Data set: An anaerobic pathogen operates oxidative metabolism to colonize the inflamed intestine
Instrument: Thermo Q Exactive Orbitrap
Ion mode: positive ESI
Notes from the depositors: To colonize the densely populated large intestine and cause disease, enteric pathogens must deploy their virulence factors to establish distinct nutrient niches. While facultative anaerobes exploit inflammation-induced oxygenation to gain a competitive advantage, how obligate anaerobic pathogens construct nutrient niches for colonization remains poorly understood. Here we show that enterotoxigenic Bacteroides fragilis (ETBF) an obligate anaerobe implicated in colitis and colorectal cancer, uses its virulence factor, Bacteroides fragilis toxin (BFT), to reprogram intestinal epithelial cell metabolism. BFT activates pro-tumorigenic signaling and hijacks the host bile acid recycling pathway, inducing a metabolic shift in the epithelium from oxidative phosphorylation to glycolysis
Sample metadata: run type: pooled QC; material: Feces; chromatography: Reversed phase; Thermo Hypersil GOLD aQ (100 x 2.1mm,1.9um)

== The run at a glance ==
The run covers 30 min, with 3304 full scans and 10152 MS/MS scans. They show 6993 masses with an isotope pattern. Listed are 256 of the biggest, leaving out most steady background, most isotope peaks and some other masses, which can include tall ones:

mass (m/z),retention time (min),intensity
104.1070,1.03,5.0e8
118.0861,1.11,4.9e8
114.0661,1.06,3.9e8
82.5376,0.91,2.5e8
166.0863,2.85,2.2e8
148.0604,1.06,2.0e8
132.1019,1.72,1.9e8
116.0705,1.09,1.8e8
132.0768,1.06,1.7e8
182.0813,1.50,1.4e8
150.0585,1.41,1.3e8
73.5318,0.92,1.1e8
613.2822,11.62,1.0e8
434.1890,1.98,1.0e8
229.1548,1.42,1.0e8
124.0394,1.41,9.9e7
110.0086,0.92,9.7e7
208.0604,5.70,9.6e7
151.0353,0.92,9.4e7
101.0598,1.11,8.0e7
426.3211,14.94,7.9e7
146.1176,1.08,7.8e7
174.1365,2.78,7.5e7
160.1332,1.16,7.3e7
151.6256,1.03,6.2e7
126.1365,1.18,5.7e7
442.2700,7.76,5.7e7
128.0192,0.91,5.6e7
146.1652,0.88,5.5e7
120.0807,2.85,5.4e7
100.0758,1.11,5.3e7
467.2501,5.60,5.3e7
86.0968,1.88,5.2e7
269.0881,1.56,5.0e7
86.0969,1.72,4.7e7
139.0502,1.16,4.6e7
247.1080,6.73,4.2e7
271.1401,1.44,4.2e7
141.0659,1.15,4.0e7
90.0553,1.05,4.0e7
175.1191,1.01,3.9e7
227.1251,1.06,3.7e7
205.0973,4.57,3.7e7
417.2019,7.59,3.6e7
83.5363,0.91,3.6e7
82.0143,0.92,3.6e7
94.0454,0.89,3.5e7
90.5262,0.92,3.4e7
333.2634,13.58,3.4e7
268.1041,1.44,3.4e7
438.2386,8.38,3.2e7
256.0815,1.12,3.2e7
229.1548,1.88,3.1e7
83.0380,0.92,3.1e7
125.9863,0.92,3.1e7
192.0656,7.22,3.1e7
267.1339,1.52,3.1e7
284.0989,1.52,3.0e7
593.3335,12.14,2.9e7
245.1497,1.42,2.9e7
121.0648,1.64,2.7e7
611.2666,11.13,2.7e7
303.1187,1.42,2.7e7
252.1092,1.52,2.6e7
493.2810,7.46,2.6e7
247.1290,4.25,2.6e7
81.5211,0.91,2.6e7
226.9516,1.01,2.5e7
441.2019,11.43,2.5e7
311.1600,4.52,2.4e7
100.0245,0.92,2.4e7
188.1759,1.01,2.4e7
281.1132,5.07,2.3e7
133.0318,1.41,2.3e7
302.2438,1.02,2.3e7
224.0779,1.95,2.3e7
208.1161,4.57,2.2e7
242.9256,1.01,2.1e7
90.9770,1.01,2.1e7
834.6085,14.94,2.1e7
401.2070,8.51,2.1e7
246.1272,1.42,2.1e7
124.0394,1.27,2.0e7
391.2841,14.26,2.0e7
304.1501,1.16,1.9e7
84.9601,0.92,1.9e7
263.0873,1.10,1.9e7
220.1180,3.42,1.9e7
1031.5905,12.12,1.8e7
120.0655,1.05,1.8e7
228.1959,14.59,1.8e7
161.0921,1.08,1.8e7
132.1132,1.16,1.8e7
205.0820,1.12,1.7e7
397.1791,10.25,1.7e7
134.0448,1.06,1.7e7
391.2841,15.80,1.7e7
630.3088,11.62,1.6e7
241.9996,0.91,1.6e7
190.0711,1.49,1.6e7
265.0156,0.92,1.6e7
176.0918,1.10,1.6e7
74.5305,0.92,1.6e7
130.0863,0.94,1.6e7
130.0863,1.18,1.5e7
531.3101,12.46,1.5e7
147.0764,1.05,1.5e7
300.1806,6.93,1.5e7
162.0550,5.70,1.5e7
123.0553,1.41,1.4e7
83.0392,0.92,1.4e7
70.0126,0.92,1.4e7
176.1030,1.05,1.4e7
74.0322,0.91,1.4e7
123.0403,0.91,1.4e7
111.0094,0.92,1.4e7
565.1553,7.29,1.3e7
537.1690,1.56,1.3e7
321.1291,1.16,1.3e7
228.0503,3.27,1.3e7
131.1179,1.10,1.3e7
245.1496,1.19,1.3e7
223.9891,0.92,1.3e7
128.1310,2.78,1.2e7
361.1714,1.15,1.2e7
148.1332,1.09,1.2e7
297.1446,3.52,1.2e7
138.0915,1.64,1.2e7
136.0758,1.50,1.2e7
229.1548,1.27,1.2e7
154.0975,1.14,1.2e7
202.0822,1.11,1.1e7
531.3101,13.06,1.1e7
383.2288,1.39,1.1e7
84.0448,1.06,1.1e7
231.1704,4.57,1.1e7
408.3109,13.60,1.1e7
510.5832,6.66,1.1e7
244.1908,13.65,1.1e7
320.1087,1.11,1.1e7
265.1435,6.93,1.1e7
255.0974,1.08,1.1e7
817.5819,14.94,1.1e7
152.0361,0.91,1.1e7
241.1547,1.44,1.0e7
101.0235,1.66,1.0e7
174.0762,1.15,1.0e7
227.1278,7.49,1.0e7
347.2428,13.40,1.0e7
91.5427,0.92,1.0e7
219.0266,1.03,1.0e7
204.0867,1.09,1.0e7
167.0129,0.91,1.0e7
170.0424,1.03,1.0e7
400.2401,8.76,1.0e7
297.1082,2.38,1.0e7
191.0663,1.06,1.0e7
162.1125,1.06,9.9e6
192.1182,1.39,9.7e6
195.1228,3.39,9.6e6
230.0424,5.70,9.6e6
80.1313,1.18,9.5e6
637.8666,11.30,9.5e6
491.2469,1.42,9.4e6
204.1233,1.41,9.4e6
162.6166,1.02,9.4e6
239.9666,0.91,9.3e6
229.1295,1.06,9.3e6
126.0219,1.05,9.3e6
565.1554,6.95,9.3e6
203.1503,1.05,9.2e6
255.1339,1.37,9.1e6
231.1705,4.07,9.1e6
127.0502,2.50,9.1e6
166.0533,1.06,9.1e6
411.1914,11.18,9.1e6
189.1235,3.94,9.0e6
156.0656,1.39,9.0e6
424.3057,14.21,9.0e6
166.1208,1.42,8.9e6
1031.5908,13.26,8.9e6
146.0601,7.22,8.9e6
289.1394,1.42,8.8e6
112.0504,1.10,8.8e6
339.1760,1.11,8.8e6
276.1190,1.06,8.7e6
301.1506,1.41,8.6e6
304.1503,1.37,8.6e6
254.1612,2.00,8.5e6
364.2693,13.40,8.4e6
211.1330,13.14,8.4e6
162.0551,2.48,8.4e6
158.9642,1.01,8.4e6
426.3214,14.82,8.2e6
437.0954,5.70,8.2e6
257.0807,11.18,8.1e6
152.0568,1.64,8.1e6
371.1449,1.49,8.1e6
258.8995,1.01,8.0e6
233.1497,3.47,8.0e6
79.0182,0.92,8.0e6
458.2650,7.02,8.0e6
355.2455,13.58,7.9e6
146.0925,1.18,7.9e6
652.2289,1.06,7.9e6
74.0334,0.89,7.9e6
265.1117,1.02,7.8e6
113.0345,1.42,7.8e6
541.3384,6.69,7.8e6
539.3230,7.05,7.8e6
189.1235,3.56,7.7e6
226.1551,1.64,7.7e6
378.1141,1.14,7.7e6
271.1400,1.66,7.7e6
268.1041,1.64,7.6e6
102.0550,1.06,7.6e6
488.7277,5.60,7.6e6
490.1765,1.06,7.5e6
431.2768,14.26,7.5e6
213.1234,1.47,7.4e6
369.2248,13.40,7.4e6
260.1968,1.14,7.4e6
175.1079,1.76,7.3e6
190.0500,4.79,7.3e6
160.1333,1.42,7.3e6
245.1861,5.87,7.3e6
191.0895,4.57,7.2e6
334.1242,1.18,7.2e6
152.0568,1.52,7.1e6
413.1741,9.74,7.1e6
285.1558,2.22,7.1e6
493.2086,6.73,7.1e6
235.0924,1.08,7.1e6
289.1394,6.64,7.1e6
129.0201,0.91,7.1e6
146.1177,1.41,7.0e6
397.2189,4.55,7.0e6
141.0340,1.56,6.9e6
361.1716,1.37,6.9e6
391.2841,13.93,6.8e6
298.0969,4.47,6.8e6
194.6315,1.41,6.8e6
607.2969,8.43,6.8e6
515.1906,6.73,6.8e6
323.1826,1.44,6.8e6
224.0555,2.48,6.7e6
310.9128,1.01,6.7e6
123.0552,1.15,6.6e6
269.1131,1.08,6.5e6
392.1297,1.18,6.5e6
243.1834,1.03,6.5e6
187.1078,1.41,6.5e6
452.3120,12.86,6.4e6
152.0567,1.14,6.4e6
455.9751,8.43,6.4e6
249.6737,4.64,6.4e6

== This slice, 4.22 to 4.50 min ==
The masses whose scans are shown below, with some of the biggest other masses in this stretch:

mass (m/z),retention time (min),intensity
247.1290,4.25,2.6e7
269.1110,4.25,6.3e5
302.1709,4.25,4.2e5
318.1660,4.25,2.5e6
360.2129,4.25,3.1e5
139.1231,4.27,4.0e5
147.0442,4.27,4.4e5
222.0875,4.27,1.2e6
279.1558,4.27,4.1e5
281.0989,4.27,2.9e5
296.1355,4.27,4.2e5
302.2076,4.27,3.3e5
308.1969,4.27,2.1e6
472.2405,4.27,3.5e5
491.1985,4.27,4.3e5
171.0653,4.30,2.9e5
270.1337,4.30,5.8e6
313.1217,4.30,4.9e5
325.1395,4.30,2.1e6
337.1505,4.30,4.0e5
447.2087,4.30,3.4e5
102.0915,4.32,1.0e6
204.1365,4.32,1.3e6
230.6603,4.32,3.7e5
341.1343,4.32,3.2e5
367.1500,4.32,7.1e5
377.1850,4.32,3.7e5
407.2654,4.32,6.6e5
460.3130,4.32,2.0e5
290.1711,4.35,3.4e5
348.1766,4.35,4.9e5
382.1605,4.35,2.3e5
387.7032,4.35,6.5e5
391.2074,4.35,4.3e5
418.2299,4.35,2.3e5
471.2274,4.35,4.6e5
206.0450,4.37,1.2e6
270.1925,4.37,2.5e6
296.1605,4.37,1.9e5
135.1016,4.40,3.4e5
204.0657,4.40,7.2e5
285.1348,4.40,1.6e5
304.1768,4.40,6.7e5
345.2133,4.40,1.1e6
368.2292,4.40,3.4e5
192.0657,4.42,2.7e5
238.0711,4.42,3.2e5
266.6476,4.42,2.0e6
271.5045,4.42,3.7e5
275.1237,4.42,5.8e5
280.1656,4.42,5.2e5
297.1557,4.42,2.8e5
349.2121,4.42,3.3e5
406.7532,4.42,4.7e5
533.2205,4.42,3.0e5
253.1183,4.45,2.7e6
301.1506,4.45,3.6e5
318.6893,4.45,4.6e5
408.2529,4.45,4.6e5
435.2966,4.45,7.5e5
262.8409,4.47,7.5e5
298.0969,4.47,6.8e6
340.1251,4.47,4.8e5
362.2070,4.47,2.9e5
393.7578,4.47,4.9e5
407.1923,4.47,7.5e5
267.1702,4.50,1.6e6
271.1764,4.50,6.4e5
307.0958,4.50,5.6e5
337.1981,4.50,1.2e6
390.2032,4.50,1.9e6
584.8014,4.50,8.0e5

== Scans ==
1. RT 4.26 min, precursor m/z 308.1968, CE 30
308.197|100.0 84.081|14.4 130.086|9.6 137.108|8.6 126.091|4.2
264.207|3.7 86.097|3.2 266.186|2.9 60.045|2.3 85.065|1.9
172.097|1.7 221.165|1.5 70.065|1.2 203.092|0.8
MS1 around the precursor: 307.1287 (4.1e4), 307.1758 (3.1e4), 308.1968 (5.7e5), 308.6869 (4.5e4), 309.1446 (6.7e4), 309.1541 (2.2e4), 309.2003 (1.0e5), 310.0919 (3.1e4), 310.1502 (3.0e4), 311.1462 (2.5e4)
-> Composition C16H26N3O3+; not identified further. Class: Carboxylic acids and derivatives.
Chance of each structure for C16H25N3O3 [M+H]+:
CC(=O)NC(CCCCn1c(C)nc2c1CCCC2)C(=O)O (in silico) 9%
CC(=O)NC(CCCCn1ccnc1C1CCCC1)C(=O)O (in silico) 4%
something else 87%
Peaks:
60.045 = C2H6NO+
70.065 = C4H8N+
84.081 = C5H10N+
85.065 = C5H9O+
86.097 = C5H12N+
126.091 = C7H12NO+
130.086 = C6H12NO2+
137.108 = C8H13N2+
172.097 = C8H14NO3+
221.165 = C13H21N2O+ loss of C3H5NO2
264.207 = C15H26N3O+ loss of CO2
266.186 = C14H24N3O2+ loss of C2H2O
308.197 = C16H26N3O3+ precursor

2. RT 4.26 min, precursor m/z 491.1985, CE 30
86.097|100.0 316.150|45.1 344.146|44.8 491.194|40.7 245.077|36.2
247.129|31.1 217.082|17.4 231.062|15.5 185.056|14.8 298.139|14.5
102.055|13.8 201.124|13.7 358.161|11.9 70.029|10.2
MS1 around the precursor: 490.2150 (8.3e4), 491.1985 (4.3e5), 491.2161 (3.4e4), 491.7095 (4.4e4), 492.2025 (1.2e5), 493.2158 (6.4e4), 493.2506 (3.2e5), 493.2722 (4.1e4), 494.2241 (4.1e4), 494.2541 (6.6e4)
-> Ion C19H31N4O11+, likely [M+H]+ of C19H30N4O11; structure open.
Chance of each structure for C19H30N4O11 [M+H]+:
CC(C)CC(NC(=O)C(CC(=O)O)NC(=O)C(N)CC(=O)O)C(=O)NC(CCC(=O)O)C(=O)O (in silico) 7%
Asp-Leu-Glu-Asp, CC(C)CC(NC(=O)C(N)CC(=O)O)C(=O)NC(CCC(=O)O)C(=O)NC(CC(=O)O)C(=O)O 3%
something else 90%
Peaks:
70.029 = C3H4NO+
86.097 = C5H12N+
102.055 = C4H8NO2+
185.056 = C7H9N2O4+
201.124 = C9H17N2O3+
217.082 = C8H13N2O5+
231.062 = C8H11N2O6+
245.077 = C9H13N2O6+
247.129 = C10H19N2O5+
316.150 = C13H22N3O6+
344.146 = C14H22N3O7+
358.161 = C15H24N3O7+
491.194 = C19H31N4O11+ precursor

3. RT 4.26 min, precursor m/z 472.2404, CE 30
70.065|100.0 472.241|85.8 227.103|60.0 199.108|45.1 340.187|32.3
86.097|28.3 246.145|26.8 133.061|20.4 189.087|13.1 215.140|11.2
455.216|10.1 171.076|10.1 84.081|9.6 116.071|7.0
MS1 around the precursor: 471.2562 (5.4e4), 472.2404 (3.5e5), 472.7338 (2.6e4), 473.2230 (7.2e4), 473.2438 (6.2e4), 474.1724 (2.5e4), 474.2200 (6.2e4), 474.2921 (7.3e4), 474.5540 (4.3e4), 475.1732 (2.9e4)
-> Ion C20H34N5O8+, likely [M+H]+ of C20H33N5O8; structure open. Class: Polypeptides.
Chance of each structure for C20H33N5O8 [M+H]+:
CCC(C)C(NC(=O)C(CCC(=O)O)NC(=O)C1CCCN1)C(=O)NC(CC(N)=O)C(=O)O (in silico) 8%
CC(C)CC(NC(=O)C(CCC(=O)O)NC(=O)C1CCCN1)C(=O)NC(CC(N)=O)C(=O)O (in silico) 7%
something else 85%
Peaks:
70.065 = C4H8N+
84.081 = C5H10N+
86.097 = C5H12N+
116.071 = C5H10NO2+
133.061 = C4H9N2O3+
171.076 = C7H11N2O3+
189.087 = C7H13N2O4+
199.108 = C9H15N2O3+
227.103 = C10H15N2O4+
246.145 = C10H20N3O4+
340.187 = C16H26N3O5+
472.241 = C20H34N5O8+ precursor

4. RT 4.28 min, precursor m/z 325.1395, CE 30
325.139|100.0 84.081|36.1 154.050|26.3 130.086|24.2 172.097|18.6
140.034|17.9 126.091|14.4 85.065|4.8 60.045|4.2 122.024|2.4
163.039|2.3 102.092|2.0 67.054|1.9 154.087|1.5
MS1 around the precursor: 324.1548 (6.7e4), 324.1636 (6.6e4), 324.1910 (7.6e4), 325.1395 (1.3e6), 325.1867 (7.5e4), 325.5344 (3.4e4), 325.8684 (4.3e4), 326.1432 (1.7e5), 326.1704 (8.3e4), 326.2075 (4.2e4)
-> Candidate ion formulas, none certain: C15H21N2O6+, score 0.84. Top candidate: [M+H]+ of C15H20N2O6. Assuming C15H21N2O6+: fragment formulas: 172.097 C8H14NO3+, 163.039 C9H7O3+, 154.087 C8H12NO2+, 154.050 C7H8NO3+, 140.034 C6H6NO3+, 130.086 C6H12NO2+, 126.091 C7H12NO+, 122.024 C6H4NO2+, 102.092 C5H12NO+, 85.065 C5H9O+, 84.081 C5H10N+, 67.054 C5H7+, 60.045 C2H6NO+.

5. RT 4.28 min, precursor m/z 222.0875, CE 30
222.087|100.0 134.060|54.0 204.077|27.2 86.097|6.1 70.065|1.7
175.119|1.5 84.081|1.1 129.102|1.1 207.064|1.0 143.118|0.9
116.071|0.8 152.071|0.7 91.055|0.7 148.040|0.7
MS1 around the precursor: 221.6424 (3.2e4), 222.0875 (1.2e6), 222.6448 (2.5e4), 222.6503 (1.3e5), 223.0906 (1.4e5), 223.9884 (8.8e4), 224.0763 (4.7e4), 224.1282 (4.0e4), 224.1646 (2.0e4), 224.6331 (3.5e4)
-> Composition C10H12N3O3+; not identified further.
Peaks:
134.060 = C8H8NO+ loss of C2H4N2O2
204.077 = C10H10N3O2+ loss of H2O
222.087 = C10H12N3O3+ precursor

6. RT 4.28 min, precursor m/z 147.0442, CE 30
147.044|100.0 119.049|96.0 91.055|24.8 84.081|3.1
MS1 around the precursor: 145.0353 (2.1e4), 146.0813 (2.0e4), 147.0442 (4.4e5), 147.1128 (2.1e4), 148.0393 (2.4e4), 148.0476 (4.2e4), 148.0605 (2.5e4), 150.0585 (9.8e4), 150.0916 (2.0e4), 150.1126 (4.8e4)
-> Composition C9H7O2+; not identified further.
Peaks:
91.055 = C7H7+ loss of C2O2
119.049 = C8H7O+ loss of CO
147.044 = C9H7O2+ precursor

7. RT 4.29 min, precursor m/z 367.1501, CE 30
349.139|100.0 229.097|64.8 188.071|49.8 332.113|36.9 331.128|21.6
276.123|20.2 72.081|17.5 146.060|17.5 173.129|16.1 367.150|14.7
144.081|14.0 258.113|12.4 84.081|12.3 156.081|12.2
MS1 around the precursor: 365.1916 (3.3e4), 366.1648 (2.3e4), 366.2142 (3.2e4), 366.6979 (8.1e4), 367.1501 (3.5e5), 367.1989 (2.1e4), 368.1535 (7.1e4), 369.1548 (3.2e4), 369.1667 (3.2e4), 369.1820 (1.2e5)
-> Likely 1-beta-D-Glucopyranosyl-L-tryptophan, NC(Cc1cn(C2OC(CO)C(O)C(O)C2O)c2ccccc12)C(=O)O or a close isomer (C17H22N2O7, [M+H]+).
Peaks:
72.081 = C4H10N+
84.081 = C5H10N+
144.081 = C10H10N+
146.060 = C9H8NO+
156.081 = C11H10N+
173.129 = C8H17N2O2+
188.071 = C11H10NO2+
229.097 = C13H13N2O2+
258.113 = C15H16NO3+
276.123 = C15H18NO4+ loss of C2H5NO3
331.128 = C17H19N2O5+ loss of 2 H2O
332.113 = C17H18NO6+ loss of H2O + NH3
349.139 = C17H21N2O6+ loss of H2O
367.150 = C17H23N2O7+ precursor

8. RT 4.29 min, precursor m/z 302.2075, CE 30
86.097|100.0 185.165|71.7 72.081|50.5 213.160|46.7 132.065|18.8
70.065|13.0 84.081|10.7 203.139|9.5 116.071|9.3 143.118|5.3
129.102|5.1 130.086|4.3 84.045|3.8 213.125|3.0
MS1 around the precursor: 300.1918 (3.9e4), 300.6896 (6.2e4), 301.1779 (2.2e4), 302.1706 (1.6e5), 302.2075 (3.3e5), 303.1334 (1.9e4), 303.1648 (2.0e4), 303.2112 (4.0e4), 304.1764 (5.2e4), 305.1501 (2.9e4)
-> Tentatively Ile-Val-Ala, CCC(C)C(N)C(=O)NC(C(=O)NC(C)C(=O)O)C(C)C or a related isomer (C14H27N3O4, [M+H]+).
Chance of each structure for C14H27N3O4 [M+H]+:
Ile-Val-Ala, CCC(C)C(N)C(=O)NC(C(=O)NC(C)C(=O)O)C(C)C 24%
Val-Ile-Ala, CCC(C)C(NC(=O)C(N)C(C)C)C(=O)NC(C)C(=O)O 4%
Leu-Val-Ala, CC(C)CC(N)C(=O)NC(C(=O)NC(C)C(=O)O)C(C)C 3%
something else 69%
Peaks:
70.065 = C4H8N+
72.081 = C4H10N+
84.081 = C5H10N+
86.097 = C5H12N+
116.071 = C5H10NO2+
129.102 = C6H13N2O+
130.086 = C6H12NO2+
132.065 = C5H10NO3+
143.118 = C7H15N2O+
185.165 = C10H21N2O+
203.139 = C9H19N2O3+ loss of C5H9NO
213.160 = C11H21N2O2+ loss of C3H7NO2

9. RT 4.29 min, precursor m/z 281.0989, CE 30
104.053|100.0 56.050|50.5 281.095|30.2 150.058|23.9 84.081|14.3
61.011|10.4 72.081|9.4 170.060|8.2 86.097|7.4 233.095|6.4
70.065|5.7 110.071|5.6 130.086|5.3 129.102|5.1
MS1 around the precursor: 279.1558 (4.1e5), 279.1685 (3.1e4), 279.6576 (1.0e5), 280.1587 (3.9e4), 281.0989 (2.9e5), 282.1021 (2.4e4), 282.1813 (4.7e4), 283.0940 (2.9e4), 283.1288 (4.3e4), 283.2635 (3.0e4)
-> Likely H-met-met-oh, CSCCC(N)C(=O)NC(CCSC)C(=O)O or a close isomer (C10H20N2O3S2, [M+H]+). Class: Carboxylic acids and derivatives.
Peaks:
56.050 = C3H6N+
61.011 = C2H5S+
70.065 = C4H8N+
72.081 = C4H10N+
84.081 = C5H10N+
86.097 = C5H12N+
104.053 = C4H10NS+
129.102 = C6H13N2O+
130.086 = C6H12NO2+
150.058 = C5H12NO2S+
233.095 = C9H17N2O3S+ loss of CH4S

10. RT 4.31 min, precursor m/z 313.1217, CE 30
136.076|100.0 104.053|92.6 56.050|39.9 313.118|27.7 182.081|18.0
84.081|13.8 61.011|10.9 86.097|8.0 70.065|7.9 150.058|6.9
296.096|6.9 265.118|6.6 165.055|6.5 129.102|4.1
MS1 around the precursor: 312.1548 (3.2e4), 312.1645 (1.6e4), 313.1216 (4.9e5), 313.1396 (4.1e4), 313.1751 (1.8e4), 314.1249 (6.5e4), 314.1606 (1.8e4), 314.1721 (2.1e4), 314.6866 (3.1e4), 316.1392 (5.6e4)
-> Likely Methionyl-tyrosine, CSCCC(N)C(=O)NC(Cc1ccc(O)cc1)C(=O)O or a close isomer (C14H20N2O4S, [M+H]+). Class: Carboxylic acids and derivatives.
Peaks:
56.050 = C3H6N+
61.011 = C2H5S+
70.065 = C4H8N+
84.081 = C5H10N+
86.097 = C5H12N+
104.053 = C4H10NS+
129.102 = C6H13N2O+
136.076 = C8H10NO+
150.058 = C5H12NO2S+
165.055 = C9H9O3+
182.081 = C9H12NO3+
265.118 = C13H17N2O4+ loss of CH4S
296.096 = C14H18NO4S+ loss of NH3

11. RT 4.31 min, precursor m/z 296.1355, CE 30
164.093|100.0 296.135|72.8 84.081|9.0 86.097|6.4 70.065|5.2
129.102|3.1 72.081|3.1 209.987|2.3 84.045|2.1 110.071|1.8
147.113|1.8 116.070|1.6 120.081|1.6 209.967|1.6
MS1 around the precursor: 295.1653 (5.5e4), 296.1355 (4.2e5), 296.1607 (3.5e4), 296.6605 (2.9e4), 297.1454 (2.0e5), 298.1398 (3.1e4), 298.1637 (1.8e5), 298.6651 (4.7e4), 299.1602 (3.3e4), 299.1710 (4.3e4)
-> Tentatively N6,N6-Dimethyladenosine, CN(C)c1ncnc2c1ncn2C1OC(CO)C(O)C1O or a related isomer (C12H17N5O4, [M+H]+). Class: Purine nucleosides.
Peaks:
70.065 = C4H8N+
84.081 = C5H10N+
86.097 = C5H12N+
164.093 = C7H10N5+
296.135 = C12H18N5O4+ precursor

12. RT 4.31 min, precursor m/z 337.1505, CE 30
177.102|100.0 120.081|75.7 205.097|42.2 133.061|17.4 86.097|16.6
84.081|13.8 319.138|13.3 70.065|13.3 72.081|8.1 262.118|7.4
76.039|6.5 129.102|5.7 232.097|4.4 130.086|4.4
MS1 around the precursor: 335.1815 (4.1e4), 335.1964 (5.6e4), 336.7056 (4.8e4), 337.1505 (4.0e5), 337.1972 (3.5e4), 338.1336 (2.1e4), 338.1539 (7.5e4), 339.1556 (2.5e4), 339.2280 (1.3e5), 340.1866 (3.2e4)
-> Tentatively NCC(=O)NC(Cc1ccccc1)C(=O)NCC(=O)NCC(=O)O or a related isomer (C15H20N4O5, [M+H]+). Class: Polypeptides.
Peaks:
70.065 = C4H8N+
72.081 = C4H10N+
76.039 = C2H6NO2+
84.081 = C5H10N+
86.097 = C5H12N+
120.081 = C8H10N+
129.102 = C6H13N2O+
130.086 = C6H12NO2+
133.061 = C4H9N2O3+
177.102 = C10H13N2O+
205.097 = C11H13N2O2+
232.097 = C13H14NO3+
262.118 = C13H16N3O3+ loss of C2H5NO2

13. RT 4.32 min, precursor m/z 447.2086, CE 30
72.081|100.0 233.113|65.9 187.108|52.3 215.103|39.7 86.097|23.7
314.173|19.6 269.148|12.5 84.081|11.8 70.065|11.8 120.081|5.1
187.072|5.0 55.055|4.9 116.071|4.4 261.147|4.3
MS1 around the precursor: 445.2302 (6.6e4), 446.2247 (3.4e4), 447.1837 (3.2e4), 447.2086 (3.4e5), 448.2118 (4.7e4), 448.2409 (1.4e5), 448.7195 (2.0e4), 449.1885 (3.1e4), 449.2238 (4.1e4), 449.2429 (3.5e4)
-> Ion C18H31N4O9+, likely [M+H]+ of C18H30N4O9; structure open. Class: Polypeptides.
Peaks:
55.055 = C4H7+
70.065 = C4H8N+
72.081 = C4H10N+
84.081 = C5H10N+
86.097 = C5H12N+
116.071 = C5H10NO2+
120.081 = C8H10N+
187.072 = C7H11N2O4+
187.108 = C8H15N2O3+
215.103 = C9H15N2O4+
233.113 = C9H17N2O5+
314.173 = C16H26O6+•

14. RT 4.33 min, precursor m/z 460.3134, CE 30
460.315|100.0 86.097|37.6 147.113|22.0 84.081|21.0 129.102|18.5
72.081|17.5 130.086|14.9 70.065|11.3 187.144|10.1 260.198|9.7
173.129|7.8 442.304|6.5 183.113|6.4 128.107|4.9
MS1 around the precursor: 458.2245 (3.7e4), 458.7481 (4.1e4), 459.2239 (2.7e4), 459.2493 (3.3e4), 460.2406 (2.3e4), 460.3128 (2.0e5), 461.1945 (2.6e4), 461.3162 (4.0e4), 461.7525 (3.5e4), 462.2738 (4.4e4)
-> Ion C21H42N5O6+, likely [M+H]+ of C21H41N5O6; structure open. Class: Polypeptides.
Peaks:
70.065 = C4H8N+
72.081 = C4H10N+
84.081 = C5H10N+
86.097 = C5H12N+
128.107 = C7H14NO+
129.102 = C6H13N2O+
130.086 = C6H12NO2+
147.113 = C6H15N2O2+
173.129 = C8H17N2O2+
183.113 = C9H15N2O2+
187.144 = C9H19N2O2+
260.198 = C12H26N3O3+
442.304 = C21H40N5O5+ loss of H2O
460.315 = C21H42N5O6+ precursor

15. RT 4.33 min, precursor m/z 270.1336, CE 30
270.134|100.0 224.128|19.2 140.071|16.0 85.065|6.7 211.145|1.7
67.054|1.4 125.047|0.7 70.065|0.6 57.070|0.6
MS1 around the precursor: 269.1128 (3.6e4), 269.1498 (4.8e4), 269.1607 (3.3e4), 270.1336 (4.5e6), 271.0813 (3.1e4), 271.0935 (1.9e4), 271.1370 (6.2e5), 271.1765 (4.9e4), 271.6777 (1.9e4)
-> Ion C13H20NO5+, likely [M+H]+ of C13H19NO5; structure open.
Peaks:
67.054 = C5H7+
85.065 = C5H9O+
140.071 = C7H10NO2+
224.128 = C12H18NO3+ loss of CH2O2
270.134 = C13H20NO5+ precursor

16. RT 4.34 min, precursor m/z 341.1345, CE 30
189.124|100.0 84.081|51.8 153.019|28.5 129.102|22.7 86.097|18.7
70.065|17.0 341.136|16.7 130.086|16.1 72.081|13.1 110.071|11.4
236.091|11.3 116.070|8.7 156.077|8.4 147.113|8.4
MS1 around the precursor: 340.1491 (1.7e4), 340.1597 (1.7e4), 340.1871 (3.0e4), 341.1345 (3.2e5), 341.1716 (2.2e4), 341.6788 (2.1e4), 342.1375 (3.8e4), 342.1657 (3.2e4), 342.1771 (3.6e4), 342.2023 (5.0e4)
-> Ion C15H21N2O7+, likely [M+H]+ of C15H20N2O7; structure open. Class: Carboxylic acids and derivatives.
Peaks:
70.065 = C4H8N+
72.081 = C4H10N+
84.081 = C5H10N+
86.097 = C5H12N+
116.070 = C5H10NO2+
129.102 = C6H13N2O+
130.086 = C6H12NO2+
147.113 = C6H15N2O2+
153.019 = C7H5O4+
189.124 = C8H17N2O3+
236.091 = C12H14NO4+
341.136 = C15H21N2O7+ precursor

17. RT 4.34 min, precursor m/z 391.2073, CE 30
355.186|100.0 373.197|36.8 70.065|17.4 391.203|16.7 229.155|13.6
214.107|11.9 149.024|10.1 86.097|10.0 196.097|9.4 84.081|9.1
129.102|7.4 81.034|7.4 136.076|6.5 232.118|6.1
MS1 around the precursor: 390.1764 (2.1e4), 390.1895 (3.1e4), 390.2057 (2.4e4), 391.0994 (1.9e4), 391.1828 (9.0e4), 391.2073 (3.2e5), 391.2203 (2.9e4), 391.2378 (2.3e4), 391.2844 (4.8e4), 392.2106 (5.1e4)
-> Ion C17H31N2O8+, likely [M+H]+ of C17H30N2O8; structure open. Class: Carboxylic acids and derivatives.
Chance of each structure for C17H30N2O8 [M+H]+:
CC(C)CC(NC(=O)C1CCCN1CC(=O)C(O)C(O)C(O)CO)C(=O)O (in silico) 6%
CCC(C)C(NC(=O)C1CCCN1CC(=O)C(O)C(O)C(O)CO)C(=O)O (in silico) 5%
something else 89%
Peaks:
70.065 = C4H8N+
81.034 = C5H5O+
84.081 = C5H10N+
86.097 = C5H12N+
129.102 = C6H13N2O+
136.076 = C8H10NO+
149.024 = C8H5O3+
196.097 = C10H14NO3+
214.107 = C10H16NO4+
229.155 = C11H21N2O3+
232.118 = C10H18NO5+
355.186 = C17H27N2O6+ loss of 2 H2O
373.197 = C17H29N2O7+ loss of H2O

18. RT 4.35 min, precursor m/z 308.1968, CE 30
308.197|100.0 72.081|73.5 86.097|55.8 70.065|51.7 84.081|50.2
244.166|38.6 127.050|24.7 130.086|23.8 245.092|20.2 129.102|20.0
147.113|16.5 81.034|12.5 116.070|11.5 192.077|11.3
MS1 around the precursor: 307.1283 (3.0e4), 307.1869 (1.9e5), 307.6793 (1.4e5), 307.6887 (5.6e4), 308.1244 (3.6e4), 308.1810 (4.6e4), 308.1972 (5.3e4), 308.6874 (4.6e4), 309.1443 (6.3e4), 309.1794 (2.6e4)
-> Tentative composition C16H26N3O3+. The spectrum may be mixed.
Peaks:
70.065 = C4H8N+
72.081 = C4H10N+
81.034 = C5H5O+
84.081 = C5H10N+
86.097 = C5H12N+
116.070 = C5H10NO2+
127.050 = C5H7N2O2+
129.102 = C6H13N2O+
130.086 = C6H12NO2+
147.113 = C6H15N2O2+
192.077 = C9H10N3O2+
244.166 = C11H22N3O3+ loss of C5H4
308.197 = C16H26N3O3+ precursor

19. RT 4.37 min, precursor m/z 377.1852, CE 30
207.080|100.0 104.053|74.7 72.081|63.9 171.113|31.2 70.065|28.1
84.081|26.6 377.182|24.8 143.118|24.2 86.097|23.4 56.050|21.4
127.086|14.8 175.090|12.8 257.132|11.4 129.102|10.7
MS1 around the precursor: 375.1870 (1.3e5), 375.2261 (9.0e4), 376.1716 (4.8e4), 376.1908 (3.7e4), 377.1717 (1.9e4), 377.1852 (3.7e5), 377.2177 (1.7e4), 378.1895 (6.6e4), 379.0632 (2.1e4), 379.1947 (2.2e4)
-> Ion C15H29N4O5S+, likely [M+H]+ of C15H28N4O5S; structure open. Class: Polypeptides.
Chance of each structure for C15H28N4O5S [M+H]+:
CSCCC(NC(=O)C(C)NC(=O)C(N)C(C)C)C(=O)NCC(=O)O (in silico) 10%
something else 90%
Peaks:
56.050 = C3H6N+
70.065 = C4H8N+
72.081 = C4H10N+
84.081 = C5H10N+
86.097 = C5H12N+
104.053 = C4H10NS+
127.086 = C6H11N2O+
129.102 = C6H13N2O+
143.118 = C7H15N2O+
171.113 = C8H15N2O2+
175.090 = C7H15N2OS+
257.132 = C12H21N2O2S+
377.182 = C15H29N4O5S+ precursor

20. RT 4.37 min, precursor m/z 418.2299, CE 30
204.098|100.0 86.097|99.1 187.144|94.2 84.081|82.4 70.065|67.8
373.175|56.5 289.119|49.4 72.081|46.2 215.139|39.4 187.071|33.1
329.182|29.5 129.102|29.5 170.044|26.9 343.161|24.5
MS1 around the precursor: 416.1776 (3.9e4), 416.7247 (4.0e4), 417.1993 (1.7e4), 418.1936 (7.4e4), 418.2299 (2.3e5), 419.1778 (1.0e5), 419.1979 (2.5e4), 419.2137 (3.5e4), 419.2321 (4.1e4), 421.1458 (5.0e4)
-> Ion C17H32N5O7+, likely [M+H]+ of C17H31N5O7; structure open. Class: Polypeptides.
Chance of each structure for C17H31N5O7 [M+H]+:
CC(C)CC(NC(=O)C(N)C(C)O)C(=O)NC(CC(N)=O)C(=O)NC(C)C(=O)O (in silico) 10%
CCC(C)C(NC(=O)C(N)C(C)O)C(=O)NC(CC(N)=O)C(=O)NC(C)C(=O)O (in silico) 4%
something else 86%
Peaks:
70.065 = C4H8N+
72.081 = C4H10N+
84.081 = C5H10N+
86.097 = C5H12N+
129.102 = C6H13N2O+
170.044 = C7H8NO4+
187.071 = C7H11N2O4+
187.144 = C9H19N2O2+
204.098 = C7H14N3O4+
215.139 = C10H19N2O3+
289.119 = C15H17N2O4+
329.182 = C14H25N4O5+ loss of C3H7NO2
343.161 = C14H23N4O6+ loss of C3H9NO

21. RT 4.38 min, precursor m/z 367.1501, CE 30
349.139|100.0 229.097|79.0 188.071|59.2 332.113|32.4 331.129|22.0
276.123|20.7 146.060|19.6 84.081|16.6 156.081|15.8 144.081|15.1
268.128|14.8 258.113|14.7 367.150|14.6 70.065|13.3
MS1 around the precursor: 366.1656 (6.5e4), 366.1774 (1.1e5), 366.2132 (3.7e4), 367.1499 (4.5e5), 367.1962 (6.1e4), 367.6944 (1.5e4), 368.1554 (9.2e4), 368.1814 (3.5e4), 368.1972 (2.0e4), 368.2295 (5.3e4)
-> Likely 1-beta-D-Glucopyranosyl-L-tryptophan, NC(Cc1cn(C2OC(CO)C(O)C(O)C2O)c2ccccc12)C(=O)O or a close isomer (C17H22N2O7, [M+H]+).
Peaks:
70.065 = C4H8N+
84.081 = C5H10N+
144.081 = C10H10N+
146.060 = C9H8NO+
156.081 = C11H10N+
188.071 = C11H10NO2+
229.097 = C13H13N2O2+
258.113 = C15H16NO3+
276.123 = C15H18NO4+ loss of C2H5NO3
331.129 = C17H19N2O5+ loss of 2 H2O
332.113 = C17H18NO6+ loss of H2O + NH3
349.139 = C17H21N2O6+ loss of H2O
367.150 = C17H23N2O7+ precursor

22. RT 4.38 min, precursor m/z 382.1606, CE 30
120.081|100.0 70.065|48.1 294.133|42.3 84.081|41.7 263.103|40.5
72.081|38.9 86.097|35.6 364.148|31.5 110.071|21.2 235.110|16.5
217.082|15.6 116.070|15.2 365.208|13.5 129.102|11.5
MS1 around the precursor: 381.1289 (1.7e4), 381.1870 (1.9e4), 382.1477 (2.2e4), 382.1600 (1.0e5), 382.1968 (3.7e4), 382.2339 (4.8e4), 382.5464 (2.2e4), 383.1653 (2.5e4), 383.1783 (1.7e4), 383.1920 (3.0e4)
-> Tentatively Phe-Asp-Thr, CC(O)C(NC(=O)C(CC(=O)O)NC(=O)C(N)Cc1ccccc1)C(=O)O or a related isomer (C17H23N3O7, [M+H]+). The spectrum may be mixed.
Chance of each structure for C17H23N3O7 [M+H]+:
Phe-Asp-Thr, CC(O)C(NC(=O)C(CC(=O)O)NC(=O)C(N)Cc1ccccc1)C(=O)O 41%
Phe-Ser-Glu, NC(Cc1ccccc1)C(=O)NC(CO)C(=O)NC(CCC(=O)O)C(=O)O 5%
Ser-Phe-Glu, NC(CO)C(=O)NC(Cc1ccccc1)C(=O)NC(CCC(=O)O)C(=O)O 3%
something else 51%
Peaks:
70.065 = C4H8N+
72.081 = C4H10N+
84.081 = C5H10N+
86.097 = C5H12N+
110.071 = C5H8N3+
116.070 = C5H10NO2+
120.081 = C8H10N+
129.102 = C6H13N2O+
217.082 = C8H13N2O5+
263.103 = C13H15N2O4+
294.133 = C15H20NO5+ loss of C2H4N2O2

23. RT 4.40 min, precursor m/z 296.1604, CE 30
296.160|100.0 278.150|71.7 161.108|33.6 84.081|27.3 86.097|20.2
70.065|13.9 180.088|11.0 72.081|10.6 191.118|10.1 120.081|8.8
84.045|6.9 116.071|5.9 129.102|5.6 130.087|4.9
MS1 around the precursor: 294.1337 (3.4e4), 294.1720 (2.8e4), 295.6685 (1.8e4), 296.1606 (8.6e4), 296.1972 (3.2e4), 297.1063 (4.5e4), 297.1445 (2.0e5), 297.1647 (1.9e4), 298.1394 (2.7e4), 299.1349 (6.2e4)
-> Tentative composition C14H22N3O4+.
Peaks:
70.065 = C4H8N+
72.081 = C4H10N+
84.045 = C4H6NO+
84.081 = C5H10N+
86.097 = C5H12N+
116.071 = C5H10NO2+
120.081 = C8H10N+
129.102 = C6H13N2O+
130.087 = C6H12NO2+
161.108 = C10H13N2+
191.118 = C11H15N2O+
278.150 = C14H20N3O3+ loss of H2O
296.160 = C14H22N3O4+ precursor

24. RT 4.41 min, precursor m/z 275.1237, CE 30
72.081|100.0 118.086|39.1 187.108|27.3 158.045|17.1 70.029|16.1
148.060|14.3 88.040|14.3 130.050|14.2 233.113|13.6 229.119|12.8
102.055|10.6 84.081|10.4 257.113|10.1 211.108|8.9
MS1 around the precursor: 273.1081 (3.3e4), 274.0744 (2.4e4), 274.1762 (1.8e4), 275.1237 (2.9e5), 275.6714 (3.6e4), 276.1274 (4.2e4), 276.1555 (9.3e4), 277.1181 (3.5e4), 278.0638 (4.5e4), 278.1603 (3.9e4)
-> Ion C11H19N2O6+, likely [M+H]+ of C11H18N2O6; structure open. Class: Carboxylic acids and derivatives.
Peaks:
70.029 = C3H4NO+
72.081 = C4H10N+
84.081 = C5H10N+
88.040 = C3H6NO2+
102.055 = C4H8NO2+
118.086 = C5H12NO2+
130.050 = C5H8NO3+
148.060 = C5H10NO4+
158.045 = C6H8NO4+
187.108 = C8H15N2O3+ loss of C3H4O3
211.108 = C10H15N2O3+ loss of CH2O2 + H2O
229.119 = C10H17N2O4+ loss of CH2O2
233.113 = C9H17N2O5+ loss of C2H2O
257.113 = C11H17N2O5+ loss of H2O

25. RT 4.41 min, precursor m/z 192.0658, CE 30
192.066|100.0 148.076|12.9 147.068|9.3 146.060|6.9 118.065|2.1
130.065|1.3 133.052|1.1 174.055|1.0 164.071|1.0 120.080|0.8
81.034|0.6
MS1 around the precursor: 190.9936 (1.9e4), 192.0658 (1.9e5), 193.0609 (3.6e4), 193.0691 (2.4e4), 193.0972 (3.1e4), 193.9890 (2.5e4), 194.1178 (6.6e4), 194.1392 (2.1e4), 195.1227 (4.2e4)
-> Composition C10H10NO3+; not identified further.
Peaks:
81.034 = C5H5O+
118.065 = C8H8N+ loss of C2H2O3
120.080 = C8H10N+ loss of C2O3
130.065 = C9H8N+ loss of CH2O3
146.060 = C9H8NO+ loss of CH2O2
147.068 = C9H9NO+•
148.076 = C9H10NO+ loss of CO2
164.071 = C9H10NO2+ loss of CO
174.055 = C10H8NO2+ loss of H2O
192.066 = C10H10NO3+ precursor

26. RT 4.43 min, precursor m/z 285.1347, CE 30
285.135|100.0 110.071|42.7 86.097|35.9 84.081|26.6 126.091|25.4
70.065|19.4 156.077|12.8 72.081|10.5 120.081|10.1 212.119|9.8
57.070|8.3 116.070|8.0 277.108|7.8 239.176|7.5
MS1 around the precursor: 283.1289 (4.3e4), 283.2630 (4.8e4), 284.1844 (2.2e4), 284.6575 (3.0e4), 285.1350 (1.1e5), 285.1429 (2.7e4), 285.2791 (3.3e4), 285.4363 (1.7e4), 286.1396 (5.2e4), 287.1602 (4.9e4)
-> Fragments with one fitting formula: 126.091 C7H12NO+, 120.081 C8H10N+, 116.070 C5H10NO2+, 110.071 C5H8N3+, 86.097 C5H12N+, 84.081 C5H10N+, 72.081 C4H10N+, 70.065 C4H8N+, 57.070 C4H9+. Commonly read as 120.081 (phenylalanine immonium), 110.071 (histidine immonium), 86.097 (leucine or isoleucine immonium), though other structures fit.

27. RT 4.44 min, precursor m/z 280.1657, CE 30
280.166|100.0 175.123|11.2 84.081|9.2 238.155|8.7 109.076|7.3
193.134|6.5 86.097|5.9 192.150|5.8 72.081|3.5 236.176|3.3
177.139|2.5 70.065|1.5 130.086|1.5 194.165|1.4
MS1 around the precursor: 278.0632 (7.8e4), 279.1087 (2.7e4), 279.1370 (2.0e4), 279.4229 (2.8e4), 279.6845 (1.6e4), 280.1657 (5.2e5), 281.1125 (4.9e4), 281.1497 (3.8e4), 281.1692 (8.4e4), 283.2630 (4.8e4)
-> Ion C14H22N3O3+, likely [M+H]+ of C14H21N3O3; structure open.
Peaks:
70.065 = C4H8N+
72.081 = C4H10N+
84.081 = C5H10N+
86.097 = C5H12N+
109.076 = C6H9N2+
130.086 = C6H12NO2+
175.123 = C11H15N2+
177.139 = C11H17N2+
192.150 = C11H18N3+ loss of C3H4O3
193.134 = C11H17N2O+ loss of C3H5NO2
194.165 = C11H20N3+ loss of C3H2O3
236.176 = C13H22N3O+ loss of CO2
238.155 = C12H20N3O2+ loss of C2H2O
280.166 = C14H22N3O3+ precursor

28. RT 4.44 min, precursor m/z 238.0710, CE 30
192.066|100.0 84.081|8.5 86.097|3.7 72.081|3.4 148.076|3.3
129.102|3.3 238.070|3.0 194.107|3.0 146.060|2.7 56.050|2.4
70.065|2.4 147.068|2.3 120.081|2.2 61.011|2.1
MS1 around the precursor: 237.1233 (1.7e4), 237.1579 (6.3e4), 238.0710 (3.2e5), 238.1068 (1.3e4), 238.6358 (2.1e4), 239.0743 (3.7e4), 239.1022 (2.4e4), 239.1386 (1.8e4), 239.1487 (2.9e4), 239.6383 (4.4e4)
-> Ion C11H12NO5+, likely [M+H]+ of C11H11NO5; structure open.
Chance of each structure for C11H11NO5 [M+H]+:
N-(carboxycarbonyl)-phenylalanine, O=C(O)C(=O)NC(Cc1ccccc1)C(=O)O 33%
something else 67%
Peaks:
192.066 = C10H10NO3+ loss of CH2O2
238.070 = C11H12NO5+ precursor

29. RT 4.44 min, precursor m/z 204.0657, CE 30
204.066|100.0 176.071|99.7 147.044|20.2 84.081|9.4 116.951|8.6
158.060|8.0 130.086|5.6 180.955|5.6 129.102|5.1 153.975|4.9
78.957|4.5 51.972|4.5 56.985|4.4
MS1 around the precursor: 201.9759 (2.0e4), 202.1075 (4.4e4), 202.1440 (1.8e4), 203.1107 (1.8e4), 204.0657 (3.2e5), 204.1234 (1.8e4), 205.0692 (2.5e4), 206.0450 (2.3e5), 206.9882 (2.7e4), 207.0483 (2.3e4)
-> Ion C11H10NO3+, likely [M+H]+ of C11H9NO3; structure open. Class: Quinolines and derivatives.
Peaks:
147.044 = C9H7O2+ loss of C2H3NO
158.060 = C10H8NO+ loss of CH2O2
176.071 = C10H10NO2+ loss of CO
204.066 = C11H10NO3+ precursor

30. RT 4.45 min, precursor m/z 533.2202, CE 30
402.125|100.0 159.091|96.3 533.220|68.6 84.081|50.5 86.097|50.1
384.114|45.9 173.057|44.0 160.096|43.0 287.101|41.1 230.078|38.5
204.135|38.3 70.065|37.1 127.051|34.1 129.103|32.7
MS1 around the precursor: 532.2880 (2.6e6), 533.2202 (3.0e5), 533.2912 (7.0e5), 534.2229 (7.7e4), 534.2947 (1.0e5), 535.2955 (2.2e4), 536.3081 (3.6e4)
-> Fragments with one fitting formula: 159.091 C10H11N2+, 129.103 C6H13N2O+, 127.051 C5H7N2O2+, 86.097 C5H12N+, 84.081 C5H10N+, 70.065 C4H8N+. Commonly read as 159.091 (tryptophan immonium), 84.081 (lysine or pipecolate immonium), 70.065 (proline immonium), though other structures fit. Candidate ion formulas, none certain: C20H33N6O11+, score 0.08. The spectrum may be mixed.

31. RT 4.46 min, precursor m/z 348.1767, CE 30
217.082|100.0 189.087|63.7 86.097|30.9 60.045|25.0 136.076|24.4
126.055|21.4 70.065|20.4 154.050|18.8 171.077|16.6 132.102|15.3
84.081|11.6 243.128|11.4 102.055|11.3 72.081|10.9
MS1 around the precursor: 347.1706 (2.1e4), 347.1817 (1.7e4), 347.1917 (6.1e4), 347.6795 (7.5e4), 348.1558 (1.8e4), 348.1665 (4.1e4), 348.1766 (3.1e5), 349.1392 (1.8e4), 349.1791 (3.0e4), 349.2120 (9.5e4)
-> Ion C14H26N3O7+, likely [M+H]+ of C14H25N3O7; structure open.
Chance of each structure for C14H25N3O7 [M+H]+:
Ser-Glu-Leu, CC(C)CC(NC(=O)C(CCC(=O)O)NC(=O)C(N)CO)C(=O)O 24%
Ser-Glu-Ile, CCC(C)C(NC(=O)C(CCC(=O)O)NC(=O)C(N)CO)C(=O)O 7%
something else 69%
Peaks:
60.045 = C2H6NO+
70.065 = C4H8N+
72.081 = C4H10N+
84.081 = C5H10N+
86.097 = C5H12N+
102.055 = C4H8NO2+
126.055 = C6H8NO2+
132.102 = C6H14NO2+
136.076 = C8H10NO+
154.050 = C7H8NO3+
171.077 = C7H11N2O3+
189.087 = C7H13N2O4+
217.082 = C8H13N2O5+

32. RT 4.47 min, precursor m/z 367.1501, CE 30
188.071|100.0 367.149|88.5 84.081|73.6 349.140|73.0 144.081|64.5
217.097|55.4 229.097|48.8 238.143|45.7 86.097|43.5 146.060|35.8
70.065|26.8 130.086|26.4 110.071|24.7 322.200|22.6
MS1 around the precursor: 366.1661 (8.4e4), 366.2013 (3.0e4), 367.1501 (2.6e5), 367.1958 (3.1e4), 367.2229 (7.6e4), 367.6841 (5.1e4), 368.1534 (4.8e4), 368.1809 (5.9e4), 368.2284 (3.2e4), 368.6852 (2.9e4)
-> Tentatively 1-beta-D-Glucopyranosyl-L-tryptophan, NC(Cc1cn(C2OC(CO)C(O)C(O)C2O)c2ccccc12)C(=O)O or a related isomer (C17H22N2O7, [M+H]+).
Chance of each structure for C17H22N2O7 [M+H]+:
1-beta-D-Glucopyranosyl-L-tryptophan, NC(Cc1cn(C2OC(CO)C(O)C(O)C2O)c2ccccc12)C(=O)O 35%
Tryptophan 2-C-mannoside, NC(Cc1c(C2OC(CO)C(O)C(O)C2O)[nH]c2ccccc12)C(=O)O 6%
something else 59%
Peaks:
70.065 = C4H8N+
84.081 = C5H10N+
86.097 = C5H12N+
130.086 = C6H12NO2+
144.081 = C10H10N+
146.060 = C9H8NO+
188.071 = C11H10NO2+
217.097 = C12H13N2O2+
229.097 = C13H13N2O2+
238.143 = C13H20NO3+
349.140 = C17H21N2O6+ loss of H2O
367.149 = C17H23N2O7+ precursor

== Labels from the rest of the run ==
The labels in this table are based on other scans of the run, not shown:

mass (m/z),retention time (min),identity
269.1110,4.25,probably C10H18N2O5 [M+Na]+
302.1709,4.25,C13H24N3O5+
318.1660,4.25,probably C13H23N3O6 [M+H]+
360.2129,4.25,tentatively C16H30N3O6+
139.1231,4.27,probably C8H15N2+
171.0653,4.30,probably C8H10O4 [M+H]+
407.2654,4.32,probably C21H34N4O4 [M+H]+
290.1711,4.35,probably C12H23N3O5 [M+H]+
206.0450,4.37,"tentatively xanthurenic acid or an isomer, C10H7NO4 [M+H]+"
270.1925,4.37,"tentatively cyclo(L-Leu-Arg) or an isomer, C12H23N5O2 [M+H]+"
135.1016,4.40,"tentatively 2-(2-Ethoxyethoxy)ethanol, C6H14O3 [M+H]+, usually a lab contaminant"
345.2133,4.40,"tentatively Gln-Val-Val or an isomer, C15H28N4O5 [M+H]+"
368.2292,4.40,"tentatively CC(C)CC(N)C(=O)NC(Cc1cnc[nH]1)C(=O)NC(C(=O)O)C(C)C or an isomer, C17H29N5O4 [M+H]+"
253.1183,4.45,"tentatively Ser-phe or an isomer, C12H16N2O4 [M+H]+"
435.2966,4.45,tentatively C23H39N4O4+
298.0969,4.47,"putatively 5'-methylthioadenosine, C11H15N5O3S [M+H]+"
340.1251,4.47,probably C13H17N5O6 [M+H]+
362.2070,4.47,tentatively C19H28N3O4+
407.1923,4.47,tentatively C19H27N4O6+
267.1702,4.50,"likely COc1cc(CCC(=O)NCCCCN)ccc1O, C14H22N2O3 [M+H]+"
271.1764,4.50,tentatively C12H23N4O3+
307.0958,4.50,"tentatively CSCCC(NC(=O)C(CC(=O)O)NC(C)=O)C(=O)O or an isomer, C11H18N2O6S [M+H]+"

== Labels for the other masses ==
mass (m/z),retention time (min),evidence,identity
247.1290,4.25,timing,probably [M+H]+ of the molecule that gives 269.1110 (C10H18N2O5)
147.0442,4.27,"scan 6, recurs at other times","C9H7O2+ (perhaps background, or a peak's tail)"
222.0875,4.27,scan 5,C10H12N3O3+
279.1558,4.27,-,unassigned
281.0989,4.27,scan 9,"likely H-met-met-oh or an isomer, C10H20N2O3S2 [M+H]+"
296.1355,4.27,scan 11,"tentatively N6,N6-Dimethyladenosine or an isomer, C12H17N5O4 [M+H]+"
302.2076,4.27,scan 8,"tentatively Ile-Val-Ala or an isomer, C14H27N3O4 [M+H]+"
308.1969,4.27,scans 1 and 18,C16H26N3O3+
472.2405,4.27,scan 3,probably C20H33N5O8 [M+H]+
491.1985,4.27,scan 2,probably C19H30N4O11 [M+H]+
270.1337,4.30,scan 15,probably C13H19NO5 [M+H]+
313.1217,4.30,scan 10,"likely Methionyl-tyrosine or an isomer, C14H20N2O4S [M+H]+"
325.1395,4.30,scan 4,unassigned
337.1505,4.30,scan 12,"tentatively NCC(=O)NC(Cc1ccccc1)C(=O)NCC(=O)NCC(=O)O or an isomer, C15H20N4O5 [M+H]+"
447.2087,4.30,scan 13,probably C18H30N4O9 [M+H]+
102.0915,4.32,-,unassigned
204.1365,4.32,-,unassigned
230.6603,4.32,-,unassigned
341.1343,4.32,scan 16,probably C15H20N2O7 [M+H]+
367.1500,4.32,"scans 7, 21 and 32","likely 1-beta-D-Glucopyranosyl-L-tryptophan or an isomer, C17H22N2O7 [M+H]+"
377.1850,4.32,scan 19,probably C15H28N4O5S [M+H]+
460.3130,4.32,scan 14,probably C21H41N5O6 [M+H]+
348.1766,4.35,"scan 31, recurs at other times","probably C14H25N3O7 [M+H]+ (perhaps background, or a peak's tail)"
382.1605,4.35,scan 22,"tentatively Phe-Asp-Thr or an isomer, C17H23N3O7 [M+H]+ (the spectrum may be mixed)"
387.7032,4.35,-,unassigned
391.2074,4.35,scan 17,probably C17H30N2O8 [M+H]+
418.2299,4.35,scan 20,probably C17H31N5O7 [M+H]+
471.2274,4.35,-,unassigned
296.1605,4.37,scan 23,tentatively C14H22N3O4+
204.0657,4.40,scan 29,probably C11H9NO3 [M+H]+
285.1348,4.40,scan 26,unassigned
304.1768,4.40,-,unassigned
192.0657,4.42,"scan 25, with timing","C10H10NO3+, probably an in-source fragment of the molecule that gives 238.0711 (C11H11NO5)"
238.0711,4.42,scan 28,probably C11H11NO5 [M+H]+
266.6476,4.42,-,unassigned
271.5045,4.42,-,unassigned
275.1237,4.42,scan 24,probably C11H18N2O6 [M+H]+
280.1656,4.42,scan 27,probably C14H21N3O3 [M+H]+
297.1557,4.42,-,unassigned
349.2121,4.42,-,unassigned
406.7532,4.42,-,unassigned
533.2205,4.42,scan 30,unassigned
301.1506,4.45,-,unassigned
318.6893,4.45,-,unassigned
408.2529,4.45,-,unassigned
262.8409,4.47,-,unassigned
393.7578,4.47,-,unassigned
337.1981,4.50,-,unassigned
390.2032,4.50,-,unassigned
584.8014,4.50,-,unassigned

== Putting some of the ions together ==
- At 4.25 min, 2 masses probably come from one molecule, C10H18N2O5: 269.1110 [M+Na]+ and 247.1290 [M+H]+.
- At 4.42 min, 2 masses probably come from one molecule, C11H11NO5: 238.0711 [M+H]+ and 192.0657 fragment.